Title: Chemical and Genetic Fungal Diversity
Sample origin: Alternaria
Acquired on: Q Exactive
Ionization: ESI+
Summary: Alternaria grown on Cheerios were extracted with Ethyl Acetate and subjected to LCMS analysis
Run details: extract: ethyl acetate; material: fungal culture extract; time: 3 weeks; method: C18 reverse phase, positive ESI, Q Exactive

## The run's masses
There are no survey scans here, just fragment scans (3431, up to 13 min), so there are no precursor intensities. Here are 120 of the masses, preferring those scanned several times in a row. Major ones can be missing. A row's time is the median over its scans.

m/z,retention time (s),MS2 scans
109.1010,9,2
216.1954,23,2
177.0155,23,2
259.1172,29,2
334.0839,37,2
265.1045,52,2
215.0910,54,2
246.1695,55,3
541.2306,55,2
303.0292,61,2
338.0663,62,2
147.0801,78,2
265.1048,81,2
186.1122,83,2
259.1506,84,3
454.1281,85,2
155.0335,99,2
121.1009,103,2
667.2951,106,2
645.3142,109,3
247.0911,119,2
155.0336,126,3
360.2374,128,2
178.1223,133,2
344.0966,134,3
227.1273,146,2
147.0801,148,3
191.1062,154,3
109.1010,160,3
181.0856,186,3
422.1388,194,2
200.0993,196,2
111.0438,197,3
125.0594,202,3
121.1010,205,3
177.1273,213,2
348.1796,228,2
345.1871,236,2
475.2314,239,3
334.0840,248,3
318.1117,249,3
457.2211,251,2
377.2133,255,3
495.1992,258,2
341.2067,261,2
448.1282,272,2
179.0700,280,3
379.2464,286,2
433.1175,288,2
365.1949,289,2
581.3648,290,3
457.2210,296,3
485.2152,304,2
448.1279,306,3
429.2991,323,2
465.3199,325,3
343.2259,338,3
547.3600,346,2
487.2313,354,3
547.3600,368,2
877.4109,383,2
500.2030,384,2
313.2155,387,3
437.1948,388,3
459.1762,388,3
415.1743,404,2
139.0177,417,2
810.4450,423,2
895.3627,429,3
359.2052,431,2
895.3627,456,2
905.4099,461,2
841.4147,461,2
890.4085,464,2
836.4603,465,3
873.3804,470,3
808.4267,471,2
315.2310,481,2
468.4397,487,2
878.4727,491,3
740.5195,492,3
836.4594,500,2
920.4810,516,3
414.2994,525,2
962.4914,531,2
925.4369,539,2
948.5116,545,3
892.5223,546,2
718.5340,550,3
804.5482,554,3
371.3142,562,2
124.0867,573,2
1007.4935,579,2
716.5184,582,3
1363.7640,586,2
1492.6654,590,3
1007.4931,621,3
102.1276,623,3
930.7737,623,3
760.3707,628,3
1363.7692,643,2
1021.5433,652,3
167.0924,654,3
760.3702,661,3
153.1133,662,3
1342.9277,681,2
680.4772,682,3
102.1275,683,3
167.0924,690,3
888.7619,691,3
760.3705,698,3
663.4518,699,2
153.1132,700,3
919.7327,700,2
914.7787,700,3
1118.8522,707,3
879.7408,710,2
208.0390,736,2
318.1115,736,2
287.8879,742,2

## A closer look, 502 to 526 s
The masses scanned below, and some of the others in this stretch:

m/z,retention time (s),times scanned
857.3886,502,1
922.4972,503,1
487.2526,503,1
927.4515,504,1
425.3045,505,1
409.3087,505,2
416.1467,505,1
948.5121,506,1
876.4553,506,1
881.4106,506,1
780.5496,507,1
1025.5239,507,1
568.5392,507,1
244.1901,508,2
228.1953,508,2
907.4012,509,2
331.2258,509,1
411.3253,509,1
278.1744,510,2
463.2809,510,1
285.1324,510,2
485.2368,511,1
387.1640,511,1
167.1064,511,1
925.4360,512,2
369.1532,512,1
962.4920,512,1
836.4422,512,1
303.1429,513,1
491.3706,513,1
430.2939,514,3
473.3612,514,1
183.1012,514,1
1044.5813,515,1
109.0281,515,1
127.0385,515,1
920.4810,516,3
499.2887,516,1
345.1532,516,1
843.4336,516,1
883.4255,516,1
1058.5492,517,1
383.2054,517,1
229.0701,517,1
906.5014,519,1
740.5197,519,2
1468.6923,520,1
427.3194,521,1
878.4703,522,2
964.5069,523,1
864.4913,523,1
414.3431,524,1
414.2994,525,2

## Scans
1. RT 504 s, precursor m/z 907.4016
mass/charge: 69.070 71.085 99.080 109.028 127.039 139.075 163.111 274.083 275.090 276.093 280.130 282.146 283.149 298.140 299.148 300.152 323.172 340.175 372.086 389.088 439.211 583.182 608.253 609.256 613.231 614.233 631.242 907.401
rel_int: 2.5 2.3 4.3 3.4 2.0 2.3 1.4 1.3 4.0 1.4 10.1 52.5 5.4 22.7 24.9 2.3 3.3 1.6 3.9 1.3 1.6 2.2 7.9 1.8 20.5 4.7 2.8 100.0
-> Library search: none. Formula: undetermined. By mass alone: 109.028 C6H5O2+, 99.080 C6H11O+.

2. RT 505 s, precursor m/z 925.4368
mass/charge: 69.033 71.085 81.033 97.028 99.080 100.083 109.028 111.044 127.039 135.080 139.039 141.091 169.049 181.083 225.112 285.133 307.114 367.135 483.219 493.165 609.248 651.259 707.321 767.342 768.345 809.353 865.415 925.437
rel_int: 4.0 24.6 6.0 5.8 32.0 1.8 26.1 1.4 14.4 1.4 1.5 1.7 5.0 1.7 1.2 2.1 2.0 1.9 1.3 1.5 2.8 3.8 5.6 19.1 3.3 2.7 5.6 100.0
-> Best ion formula, uncertain: C44H70NaO19+.
Peak assignments:
925.437 = C44H70NaO19+ precursor
865.415 = C42H66NaO17+ (loss of C2H4O2)
809.353 = C38H58NaO17+
767.342 = C36H56NaO16+
707.321 = C34H52NaO14+
651.259 = C30H44NaO14+
609.248 = C28H42NaO13+
483.219 = C22H36NaO10+
367.135 = C16H24NaO8+
307.114 = C14H20NaO6+
285.133 = C14H21O6+
181.083 = C8H14NaO3+
169.049 = C8H9O4+
141.091 = C8H13O2+
139.039 = C7H7O3+
135.080 = C9H11O+
127.039 = C6H7O3+
111.044 = C6H7O2+
109.028 = C6H5O2+
99.080 = C6H11O+
97.028 = C5H5O2+
81.033 = C5H5O+
71.085 = C5H11+
69.033 = C4H5O+

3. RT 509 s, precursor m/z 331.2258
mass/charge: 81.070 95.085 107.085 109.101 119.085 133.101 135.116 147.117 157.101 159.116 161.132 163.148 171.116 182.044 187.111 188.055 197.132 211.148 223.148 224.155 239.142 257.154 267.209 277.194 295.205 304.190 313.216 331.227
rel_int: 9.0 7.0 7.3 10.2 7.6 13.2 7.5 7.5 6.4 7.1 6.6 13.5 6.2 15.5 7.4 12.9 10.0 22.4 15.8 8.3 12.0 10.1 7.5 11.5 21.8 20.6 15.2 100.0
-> C21H31O3+; most likely C21H30O3 as [M+H]+. No structure assigned.
Peak assignments:
331.227 = C21H31O3+ precursor
313.216 = C21H29O2+ (loss of H2O)
295.205 = C21H27O+ (loss of 2 H2O)
277.194 = C21H25+ (loss of 3 H2O)
267.209 = C20H27+ (loss of CH2O2 + H2O)
257.154 = C17H21O2+ (loss of C4H10O)
224.155 = C17H20+•
211.148 = C16H19+
197.132 = C15H17+
187.111 = C13H15O+
171.116 = C13H15+
163.148 = C12H19+
161.132 = C12H17+
159.116 = C12H15+
157.101 = C12H13+
147.117 = C11H15+
135.116 = C10H15+
133.101 = C10H13+
119.085 = C9H11+
109.101 = C8H13+
107.085 = C8H11+
95.085 = C7H11+
81.070 = C6H9+

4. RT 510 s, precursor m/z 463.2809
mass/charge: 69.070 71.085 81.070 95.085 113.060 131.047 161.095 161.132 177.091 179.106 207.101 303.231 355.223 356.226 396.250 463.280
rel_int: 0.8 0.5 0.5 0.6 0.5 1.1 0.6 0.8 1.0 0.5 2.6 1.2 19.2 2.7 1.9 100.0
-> C28H40NaO4+; most likely C28H40O4 as [M+Na]+. No structure assigned.
Candidates for C28H40O4 [M+Na]+, with the chance of each:
Jiangxienone, CC(C)C(C)C=CC(C)C1CCC2C(=CC(=O)OC3(C)CCC=CC3=O)C(=O)CCC21C, p=0.48
none of these, p=0.52
Peak assignments:
463.280 = C28H40NaO4+ precursor
355.223 = C21H32NaO3+
303.231 = C20H31O2+
207.101 = C12H15O3+
177.091 = C11H13O2+
161.132 = C12H17+
131.047 = C7H8NaO+
69.070 = C5H9+

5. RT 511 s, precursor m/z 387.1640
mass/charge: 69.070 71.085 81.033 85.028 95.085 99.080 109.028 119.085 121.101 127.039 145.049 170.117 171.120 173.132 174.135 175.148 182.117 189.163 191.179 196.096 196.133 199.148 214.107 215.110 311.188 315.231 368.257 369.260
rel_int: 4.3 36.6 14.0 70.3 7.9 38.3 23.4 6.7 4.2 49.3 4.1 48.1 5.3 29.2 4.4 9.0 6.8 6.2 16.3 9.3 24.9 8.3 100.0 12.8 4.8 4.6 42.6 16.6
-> Best ion formula, uncertain: C18H27O9+.
Peak assignments:
199.148 = C15H19+
191.179 = C14H23+
189.163 = C14H21+
175.148 = C13H19+
173.132 = C13H17+
145.049 = C6H9O4+
127.039 = C6H7O3+
119.085 = C9H11+
109.028 = C6H5O2+
99.080 = C6H11O+
95.085 = C7H11+
85.028 = C4H5O2+
81.033 = C5H5O+
71.085 = C5H11+
69.070 = C5H9+

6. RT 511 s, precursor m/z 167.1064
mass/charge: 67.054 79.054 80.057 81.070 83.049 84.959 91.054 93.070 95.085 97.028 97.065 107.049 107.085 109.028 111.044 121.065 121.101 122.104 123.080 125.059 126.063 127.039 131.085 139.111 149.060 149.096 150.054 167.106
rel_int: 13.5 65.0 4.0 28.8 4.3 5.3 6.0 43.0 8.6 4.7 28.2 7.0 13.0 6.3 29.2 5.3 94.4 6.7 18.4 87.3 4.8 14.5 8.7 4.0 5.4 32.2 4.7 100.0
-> Ion formula C10H15O2+; adduct and structure open.
Peak assignments:
167.106 = C10H15O2+ precursor
149.096 = C10H13O+ (loss of H2O)
139.111 = C9H15O+ (loss of CO)
131.085 = C10H11+ (loss of 2 H2O)
125.059 = C7H9O2+ (loss of C3H6)
123.080 = C8H11O+ (loss of C2H4O)
121.065 = C8H9O+ (loss of C2H6O)
111.044 = C6H7O2+ (loss of C4H8)
109.028 = C6H5O2+ (loss of C4H10)
107.085 = C8H11+ (loss of C2H4O2)
107.049 = C7H7O+ (loss of C3H8O)
97.065 = C6H9O+ (loss of C4H6O)
97.028 = C5H5O2+ (loss of C5H10)
95.085 = C7H11+ (loss of C3H4O2)
93.070 = C7H9+ (loss of C3H6O2)
91.054 = C7H7+ (loss of C3H8O2)
83.049 = C5H7O+ (loss of C5H8O)
81.070 = C6H9+ (loss of C4H6O2)
79.054 = C6H7+ (loss of C4H8O2)
67.054 = C5H7+

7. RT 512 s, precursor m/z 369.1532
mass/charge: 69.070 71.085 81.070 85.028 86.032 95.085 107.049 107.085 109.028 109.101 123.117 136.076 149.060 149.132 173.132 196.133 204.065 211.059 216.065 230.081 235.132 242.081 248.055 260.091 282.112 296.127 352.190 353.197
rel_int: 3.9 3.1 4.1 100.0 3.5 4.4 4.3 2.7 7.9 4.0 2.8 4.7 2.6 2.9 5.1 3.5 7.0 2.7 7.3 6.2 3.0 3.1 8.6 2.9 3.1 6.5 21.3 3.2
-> Best ion formula, uncertain: C18H25O8+.
Peak assignments:
173.132 = C13H17+
109.028 = C6H5O2+
107.049 = C7H7O+
95.085 = C7H11+
85.028 = C4H5O2+
81.070 = C6H9+

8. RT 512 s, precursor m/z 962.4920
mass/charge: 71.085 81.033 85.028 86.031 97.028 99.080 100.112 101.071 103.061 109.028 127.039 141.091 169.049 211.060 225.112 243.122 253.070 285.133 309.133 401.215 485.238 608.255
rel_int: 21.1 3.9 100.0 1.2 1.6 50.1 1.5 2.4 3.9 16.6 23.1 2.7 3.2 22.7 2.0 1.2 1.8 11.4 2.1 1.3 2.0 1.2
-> Best ion formula, uncertain: C46H76NO20+.
Peak assignments:
285.133 = C14H21O6+
211.060 = C10H11O5+
127.039 = C6H7O3+
109.028 = C6H5O2+
99.080 = C6H11O+
85.028 = C4H5O2+
71.085 = C5H11+

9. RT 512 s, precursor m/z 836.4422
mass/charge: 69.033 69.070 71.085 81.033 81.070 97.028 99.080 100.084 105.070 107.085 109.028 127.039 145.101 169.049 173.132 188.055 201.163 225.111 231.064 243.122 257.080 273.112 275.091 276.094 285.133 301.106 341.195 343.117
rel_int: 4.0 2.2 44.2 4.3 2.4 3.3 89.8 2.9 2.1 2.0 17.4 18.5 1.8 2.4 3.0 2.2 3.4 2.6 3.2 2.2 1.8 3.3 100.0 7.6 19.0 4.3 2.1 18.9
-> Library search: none. Formula: undetermined. By mass alone: 127.039 C6H7O3+, 109.028 C6H5O2+, 99.080 C6H11O+, 71.085 C5H11+.

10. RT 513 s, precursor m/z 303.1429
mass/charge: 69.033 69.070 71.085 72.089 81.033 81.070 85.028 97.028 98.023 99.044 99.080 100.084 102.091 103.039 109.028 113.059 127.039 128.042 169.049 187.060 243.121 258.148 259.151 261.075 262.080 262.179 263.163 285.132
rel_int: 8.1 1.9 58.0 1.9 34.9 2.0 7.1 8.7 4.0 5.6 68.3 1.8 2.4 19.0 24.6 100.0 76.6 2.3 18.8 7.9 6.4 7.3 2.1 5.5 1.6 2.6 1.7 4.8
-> Ion formula C14H23O7+; adduct and structure open.
Peak assignments:
285.132 = C14H21O6+ (loss of H2O)
243.121 = C12H19O5+ (loss of C2H4O2)
187.060 = C8H11O5+
169.049 = C8H9O4+
127.039 = C6H7O3+
113.059 = C6H9O2+
109.028 = C6H5O2+
103.039 = C4H7O3+
99.080 = C6H11O+
99.044 = C5H7O2+
97.028 = C5H5O2+
85.028 = C4H5O2+
81.033 = C5H5O+
71.085 = C5H11+
69.033 = C4H5O+

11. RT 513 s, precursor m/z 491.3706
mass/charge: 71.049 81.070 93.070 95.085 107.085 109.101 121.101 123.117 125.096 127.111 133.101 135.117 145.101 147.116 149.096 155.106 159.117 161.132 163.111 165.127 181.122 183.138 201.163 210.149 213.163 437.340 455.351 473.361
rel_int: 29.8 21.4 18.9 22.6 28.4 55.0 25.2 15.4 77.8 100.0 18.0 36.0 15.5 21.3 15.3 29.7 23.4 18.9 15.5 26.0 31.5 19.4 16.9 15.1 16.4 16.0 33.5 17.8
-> Ion formula C30H51O5+; adduct and structure open. Likely class: Prenol lipids.
Peak assignments:
473.361 = C30H49O4+ (loss of H2O)
455.351 = C30H47O3+ (loss of 2 H2O)
437.340 = C30H45O2+ (loss of 3 H2O)
213.163 = C16H21+
201.163 = C15H21+
183.138 = C11H19O2+
181.122 = C11H17O2+
165.127 = C11H17O+
163.111 = C11H15O+
161.132 = C12H17+
159.117 = C12H15+
155.106 = C9H15O2+
149.096 = C10H13O+
147.116 = C11H15+
145.101 = C11H13+
135.117 = C10H15+
133.101 = C10H13+
127.111 = C8H15O+
125.096 = C8H13O+
123.117 = C9H15+
109.101 = C8H13+
107.085 = C8H11+
95.085 = C7H11+
93.070 = C7H9+
81.070 = C6H9+
71.049 = C4H7O+

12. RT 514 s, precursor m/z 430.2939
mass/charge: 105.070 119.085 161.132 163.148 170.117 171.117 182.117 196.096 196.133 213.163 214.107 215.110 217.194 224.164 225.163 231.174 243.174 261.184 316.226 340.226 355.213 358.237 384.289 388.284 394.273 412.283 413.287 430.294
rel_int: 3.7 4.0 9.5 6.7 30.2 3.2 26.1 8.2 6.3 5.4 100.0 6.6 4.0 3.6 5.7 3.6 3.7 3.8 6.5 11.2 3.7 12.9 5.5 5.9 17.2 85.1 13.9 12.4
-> C26H39NO4, [M+H]+, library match (level 2). SMILES CCC(C)c1c(O)c(C(=O)C2C3C(C)CC(C)CC3C=CC2C2(C)OC2C)c(O)n1C.
Peak assignments:
430.294 = C26H40NO4+ precursor
412.283 = C26H38NO3+ (loss of H2O)
394.273 = C26H36NO2+ (loss of 2 H2O)
388.284 = C24H38NO3+ (loss of C2H2O)
384.289 = C25H38NO2+ (loss of CH2O2)
358.237 = C22H32NO3+ from *C1C=CC2CC(C)CC(C)C2C1C(=O)c1c(O)c(C(C)CC)n(C)c1O
340.226 = C22H30NO2+ (loss of C4H10O2)
316.226 = C20H30NO2+
261.184 = C17H25O2+ from *C(=O)C1C2C(C)CC(C)CC2C=CC1C1(C)OC1C
243.174 = C17H23O+
231.174 = C16H23O+
225.163 = C17H21+
224.164 = C13H22NO2+
217.194 = C16H25+
214.107 = C10H16NO4+
213.163 = C16H21+
196.133 = C11H18NO2+
196.096 = C10H14NO3+ from *C(=O)c1c(O)c(C(C)CC)n(C)c1O
182.117 = C10H16NO2+
171.117 = C13H15+
170.117 = C9H16NO2+ from *c1c(O)c(C(C)CC)n(C)c1O
163.148 = C12H19+
161.132 = C12H17+
119.085 = C9H11+
105.070 = C8H9+

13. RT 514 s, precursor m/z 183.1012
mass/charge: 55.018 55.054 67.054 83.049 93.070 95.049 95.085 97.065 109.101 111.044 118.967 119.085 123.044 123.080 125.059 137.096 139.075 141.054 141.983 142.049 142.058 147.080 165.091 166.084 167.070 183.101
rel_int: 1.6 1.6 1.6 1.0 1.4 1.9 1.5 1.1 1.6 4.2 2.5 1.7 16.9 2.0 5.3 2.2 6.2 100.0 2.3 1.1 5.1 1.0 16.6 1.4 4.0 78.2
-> Ion formula C10H15O3+; adduct and structure open.
Peak assignments:
183.101 = C10H15O3+ precursor
165.091 = C10H13O2+ (loss of H2O)
141.054 = C7H9O3+ (loss of C3H6)
139.075 = C8H11O2+ (loss of C2H4O)
125.059 = C7H9O2+ (loss of C3H6O)
123.044 = C7H7O2+ (loss of C3H8O)
111.044 = C6H7O2+ (loss of C4H8O)

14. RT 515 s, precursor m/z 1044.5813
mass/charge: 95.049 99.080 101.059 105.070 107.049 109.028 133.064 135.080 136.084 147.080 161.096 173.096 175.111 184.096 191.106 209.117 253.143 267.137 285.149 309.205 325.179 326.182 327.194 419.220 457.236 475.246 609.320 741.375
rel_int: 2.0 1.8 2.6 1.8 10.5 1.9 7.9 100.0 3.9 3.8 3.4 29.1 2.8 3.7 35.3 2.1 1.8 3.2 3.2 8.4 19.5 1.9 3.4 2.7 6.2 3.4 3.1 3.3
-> C63H82NO12+; most likely C63H78O12 as [M+NH4]+. No structure assigned.
Peak assignments:
457.236 = C30H33O4+
325.179 = C21H25O3+
309.205 = C18H29O4+
191.106 = C12H15O2+
173.096 = C12H13O+
135.080 = C9H11O+
133.064 = C9H9O+
107.049 = C7H7O+

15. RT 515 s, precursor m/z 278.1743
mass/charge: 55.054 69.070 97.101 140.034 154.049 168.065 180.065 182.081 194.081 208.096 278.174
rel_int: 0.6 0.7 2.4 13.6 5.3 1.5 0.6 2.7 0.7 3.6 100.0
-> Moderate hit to 2-hydroxy-6,6a,8,10-tetramethyl-6,7,8,9,10,10a-hexahydroisochromeno[4,3-c]pyridin-1-one, c1cn(O)c(=O)c2c1OC(C)C1(C)CC(C)CC(C)C21; C16H23NO3 as [M+H]+. The formula is firmer than the structure. Belongs to Benzopyrans.
Peak assignments:
278.174 = C16H24NO3+ precursor
208.096 = C11H14NO3+ (loss of C5H10)
194.081 = C10H12NO3+ (loss of C6H12)
182.081 = C9H12NO3+ (loss of C7H12)
180.065 = C9H10NO3+ (loss of C7H14)
168.065 = C8H10NO3+
154.049 = C7H8NO3+
140.034 = C6H6NO3+

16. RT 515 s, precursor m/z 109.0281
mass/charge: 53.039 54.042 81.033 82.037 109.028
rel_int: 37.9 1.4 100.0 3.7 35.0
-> Ion formula C6H5O2+; adduct and structure open. May be an in-source fragment.
Peak assignments:
109.028 = C6H5O2+ precursor
81.033 = C5H5O+ (loss of CO)
53.039 = C4H5+ (loss of C2O2)

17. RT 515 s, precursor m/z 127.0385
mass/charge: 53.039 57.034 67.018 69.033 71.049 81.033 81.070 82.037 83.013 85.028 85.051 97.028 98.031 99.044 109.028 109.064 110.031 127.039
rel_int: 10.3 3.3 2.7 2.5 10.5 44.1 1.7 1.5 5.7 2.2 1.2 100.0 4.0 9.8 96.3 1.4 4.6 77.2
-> Ion formula C6H7O3+; adduct and structure open.
Peak assignments:
127.039 = C6H7O3+ precursor
109.028 = C6H5O2+ (loss of H2O)
99.044 = C5H7O2+ (loss of CO)
97.028 = C5H5O2+ (loss of CH2O)
83.013 = C4H3O2+ (loss of C2H4O)
81.033 = C5H5O+ (loss of CH2O2)
71.049 = C4H7O+ (loss of C2O2)
53.039 = C4H5+ (loss of C2H2O3)

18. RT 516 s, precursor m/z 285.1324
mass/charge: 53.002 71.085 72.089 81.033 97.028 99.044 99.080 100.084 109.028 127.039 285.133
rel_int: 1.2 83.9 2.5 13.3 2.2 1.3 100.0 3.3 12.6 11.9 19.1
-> Best ion formula, uncertain: C14H21O6+.
Peak assignments:
285.133 = C14H21O6+ precursor
127.039 = C6H7O3+
109.028 = C6H5O2+
99.080 = C6H11O+
81.033 = C5H5O+
71.085 = C5H11+

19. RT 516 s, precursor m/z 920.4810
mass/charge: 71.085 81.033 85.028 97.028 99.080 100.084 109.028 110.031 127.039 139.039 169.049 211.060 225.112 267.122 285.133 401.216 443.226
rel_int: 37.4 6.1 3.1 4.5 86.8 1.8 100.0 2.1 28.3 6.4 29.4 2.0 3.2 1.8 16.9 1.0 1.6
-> C44H74NO19+; most likely C44H70O19 as [M+NH4]+. No structure assigned. Likely class: Saccharolipids.
Peak assignments:
285.133 = C14H21O6+
169.049 = C8H9O4+
139.039 = C7H7O3+
127.039 = C6H7O3+
109.028 = C6H5O2+
99.080 = C6H11O+
97.028 = C5H5O2+
81.033 = C5H5O+
71.085 = C5H11+

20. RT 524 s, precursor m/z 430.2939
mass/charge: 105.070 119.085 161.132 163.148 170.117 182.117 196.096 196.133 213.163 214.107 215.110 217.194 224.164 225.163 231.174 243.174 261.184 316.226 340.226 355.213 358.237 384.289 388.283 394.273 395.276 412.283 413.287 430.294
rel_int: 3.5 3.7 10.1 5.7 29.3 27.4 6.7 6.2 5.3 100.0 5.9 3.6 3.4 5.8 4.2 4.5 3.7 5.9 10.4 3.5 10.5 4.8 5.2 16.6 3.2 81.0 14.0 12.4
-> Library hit: CCC(C)c1c(O)c(C(=O)C2C3C(C)CC(C)CC3C=CC2C2(C)OC2C)c(O)n1C; C26H39NO4; [M+H]+.
Peak assignments:
430.294 = C26H40NO4+ precursor
412.283 = C26H38NO3+ (loss of H2O)
394.273 = C26H36NO2+ (loss of 2 H2O)
388.283 = C24H38NO3+ (loss of C2H2O)
384.289 = C25H38NO2+ (loss of CH2O2)
358.237 = C22H32NO3+ from *C1C=CC2CC(C)CC(C)C2C1C(=O)c1c(O)c(C(C)CC)n(C)c1O
340.226 = C22H30NO2+ (loss of C4H10O2)
316.226 = C20H30NO2+
261.184 = C17H25O2+ from *C(=O)C1C2C(C)CC(C)CC2C=CC1C1(C)OC1C
243.174 = C17H23O+
231.174 = C16H23O+
225.163 = C17H21+
224.164 = C13H22NO2+
217.194 = C16H25+
214.107 = C10H16NO4+
213.163 = C16H21+
196.133 = C11H18NO2+
196.096 = C10H14NO3+ from *C(=O)c1c(O)c(C(C)CC)n(C)c1O
182.117 = C10H16NO2+
170.117 = C9H16NO2+ from *c1c(O)c(C(C)CC)n(C)c1O
163.148 = C12H19+
161.132 = C12H17+
119.085 = C9H11+
105.070 = C8H9+

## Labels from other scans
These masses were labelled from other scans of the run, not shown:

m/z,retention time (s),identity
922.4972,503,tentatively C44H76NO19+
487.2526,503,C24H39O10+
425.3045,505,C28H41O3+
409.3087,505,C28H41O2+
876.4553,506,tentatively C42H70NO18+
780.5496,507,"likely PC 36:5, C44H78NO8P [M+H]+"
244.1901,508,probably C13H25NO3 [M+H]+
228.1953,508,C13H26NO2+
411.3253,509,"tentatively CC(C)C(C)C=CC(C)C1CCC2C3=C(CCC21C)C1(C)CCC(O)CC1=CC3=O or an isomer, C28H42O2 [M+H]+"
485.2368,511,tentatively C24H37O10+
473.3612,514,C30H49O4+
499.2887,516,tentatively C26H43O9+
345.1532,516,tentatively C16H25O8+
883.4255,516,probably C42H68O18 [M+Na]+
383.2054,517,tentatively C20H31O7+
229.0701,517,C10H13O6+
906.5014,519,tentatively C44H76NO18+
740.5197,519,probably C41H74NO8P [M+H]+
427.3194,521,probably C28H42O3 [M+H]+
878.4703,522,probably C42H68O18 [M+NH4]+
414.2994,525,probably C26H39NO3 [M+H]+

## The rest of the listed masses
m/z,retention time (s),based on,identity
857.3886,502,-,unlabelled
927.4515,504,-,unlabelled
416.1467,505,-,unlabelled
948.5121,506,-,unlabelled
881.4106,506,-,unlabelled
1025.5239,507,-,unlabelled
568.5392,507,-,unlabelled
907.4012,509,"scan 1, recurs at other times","unlabelled (perhaps background, or a peak's tail)"
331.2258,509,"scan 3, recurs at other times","probably C21H30O3 [M+H]+ (perhaps background, or a peak's tail)"
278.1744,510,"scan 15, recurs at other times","tentatively 2-hydroxy-6,6a,8,10-tetramethyl-6,7,8,9,10,10a-hexahydroisochromeno[4,3-c]pyridin-1-one or an isomer, C16H23NO3 [M+H]+ (perhaps background, or a peak's tail)"
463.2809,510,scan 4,probably C28H40O4 [M+Na]+
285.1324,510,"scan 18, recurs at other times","tentatively C14H21O6+ (perhaps background, or a peak's tail)"
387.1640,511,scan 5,tentatively C18H27O9+
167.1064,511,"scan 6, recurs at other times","C10H15O2+ (perhaps background, or a peak's tail)"
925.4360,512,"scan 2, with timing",probably [M+Na]+ of the molecule that gives 920.4810 (C44H70O19)
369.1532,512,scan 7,tentatively C18H25O8+
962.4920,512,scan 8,tentatively C46H76NO20+
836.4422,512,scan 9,unlabelled
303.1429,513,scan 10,C14H23O7+
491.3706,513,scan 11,C30H51O5+
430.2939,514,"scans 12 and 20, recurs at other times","putatively CCC(C)c1c(O)c(C(=O)C2C3C(C)CC(C)CC3C=CC2C2(C)OC2C)c(O)n1C, C26H39NO4 [M+H]+ (perhaps background, or a peak's tail)"
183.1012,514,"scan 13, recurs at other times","C10H15O3+ (perhaps background, or a peak's tail)"
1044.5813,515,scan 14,probably C63H78O12 [M+NH4]+
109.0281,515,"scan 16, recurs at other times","C6H5O2+ (perhaps background, or a peak's tail)"
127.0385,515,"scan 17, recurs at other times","C6H7O3+ (perhaps background, or a peak's tail)"
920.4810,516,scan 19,probably C44H70O19 [M+NH4]+
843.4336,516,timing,probably [M+H-H2O]+ of the molecule that gives 883.4255 (C42H68O18)
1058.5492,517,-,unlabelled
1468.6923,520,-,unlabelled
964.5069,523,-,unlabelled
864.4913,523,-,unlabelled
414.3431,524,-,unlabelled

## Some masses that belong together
- At 516 s, 2 masses probably come from one molecule, C44H70O19: 920.4810 [M+NH4]+ and 925.4360 [M+Na]+.
- At 516 s, 2 masses probably come from one molecule, C42H68O18: 883.4255 [M+Na]+ and 843.4336 [M+H-H2O]+.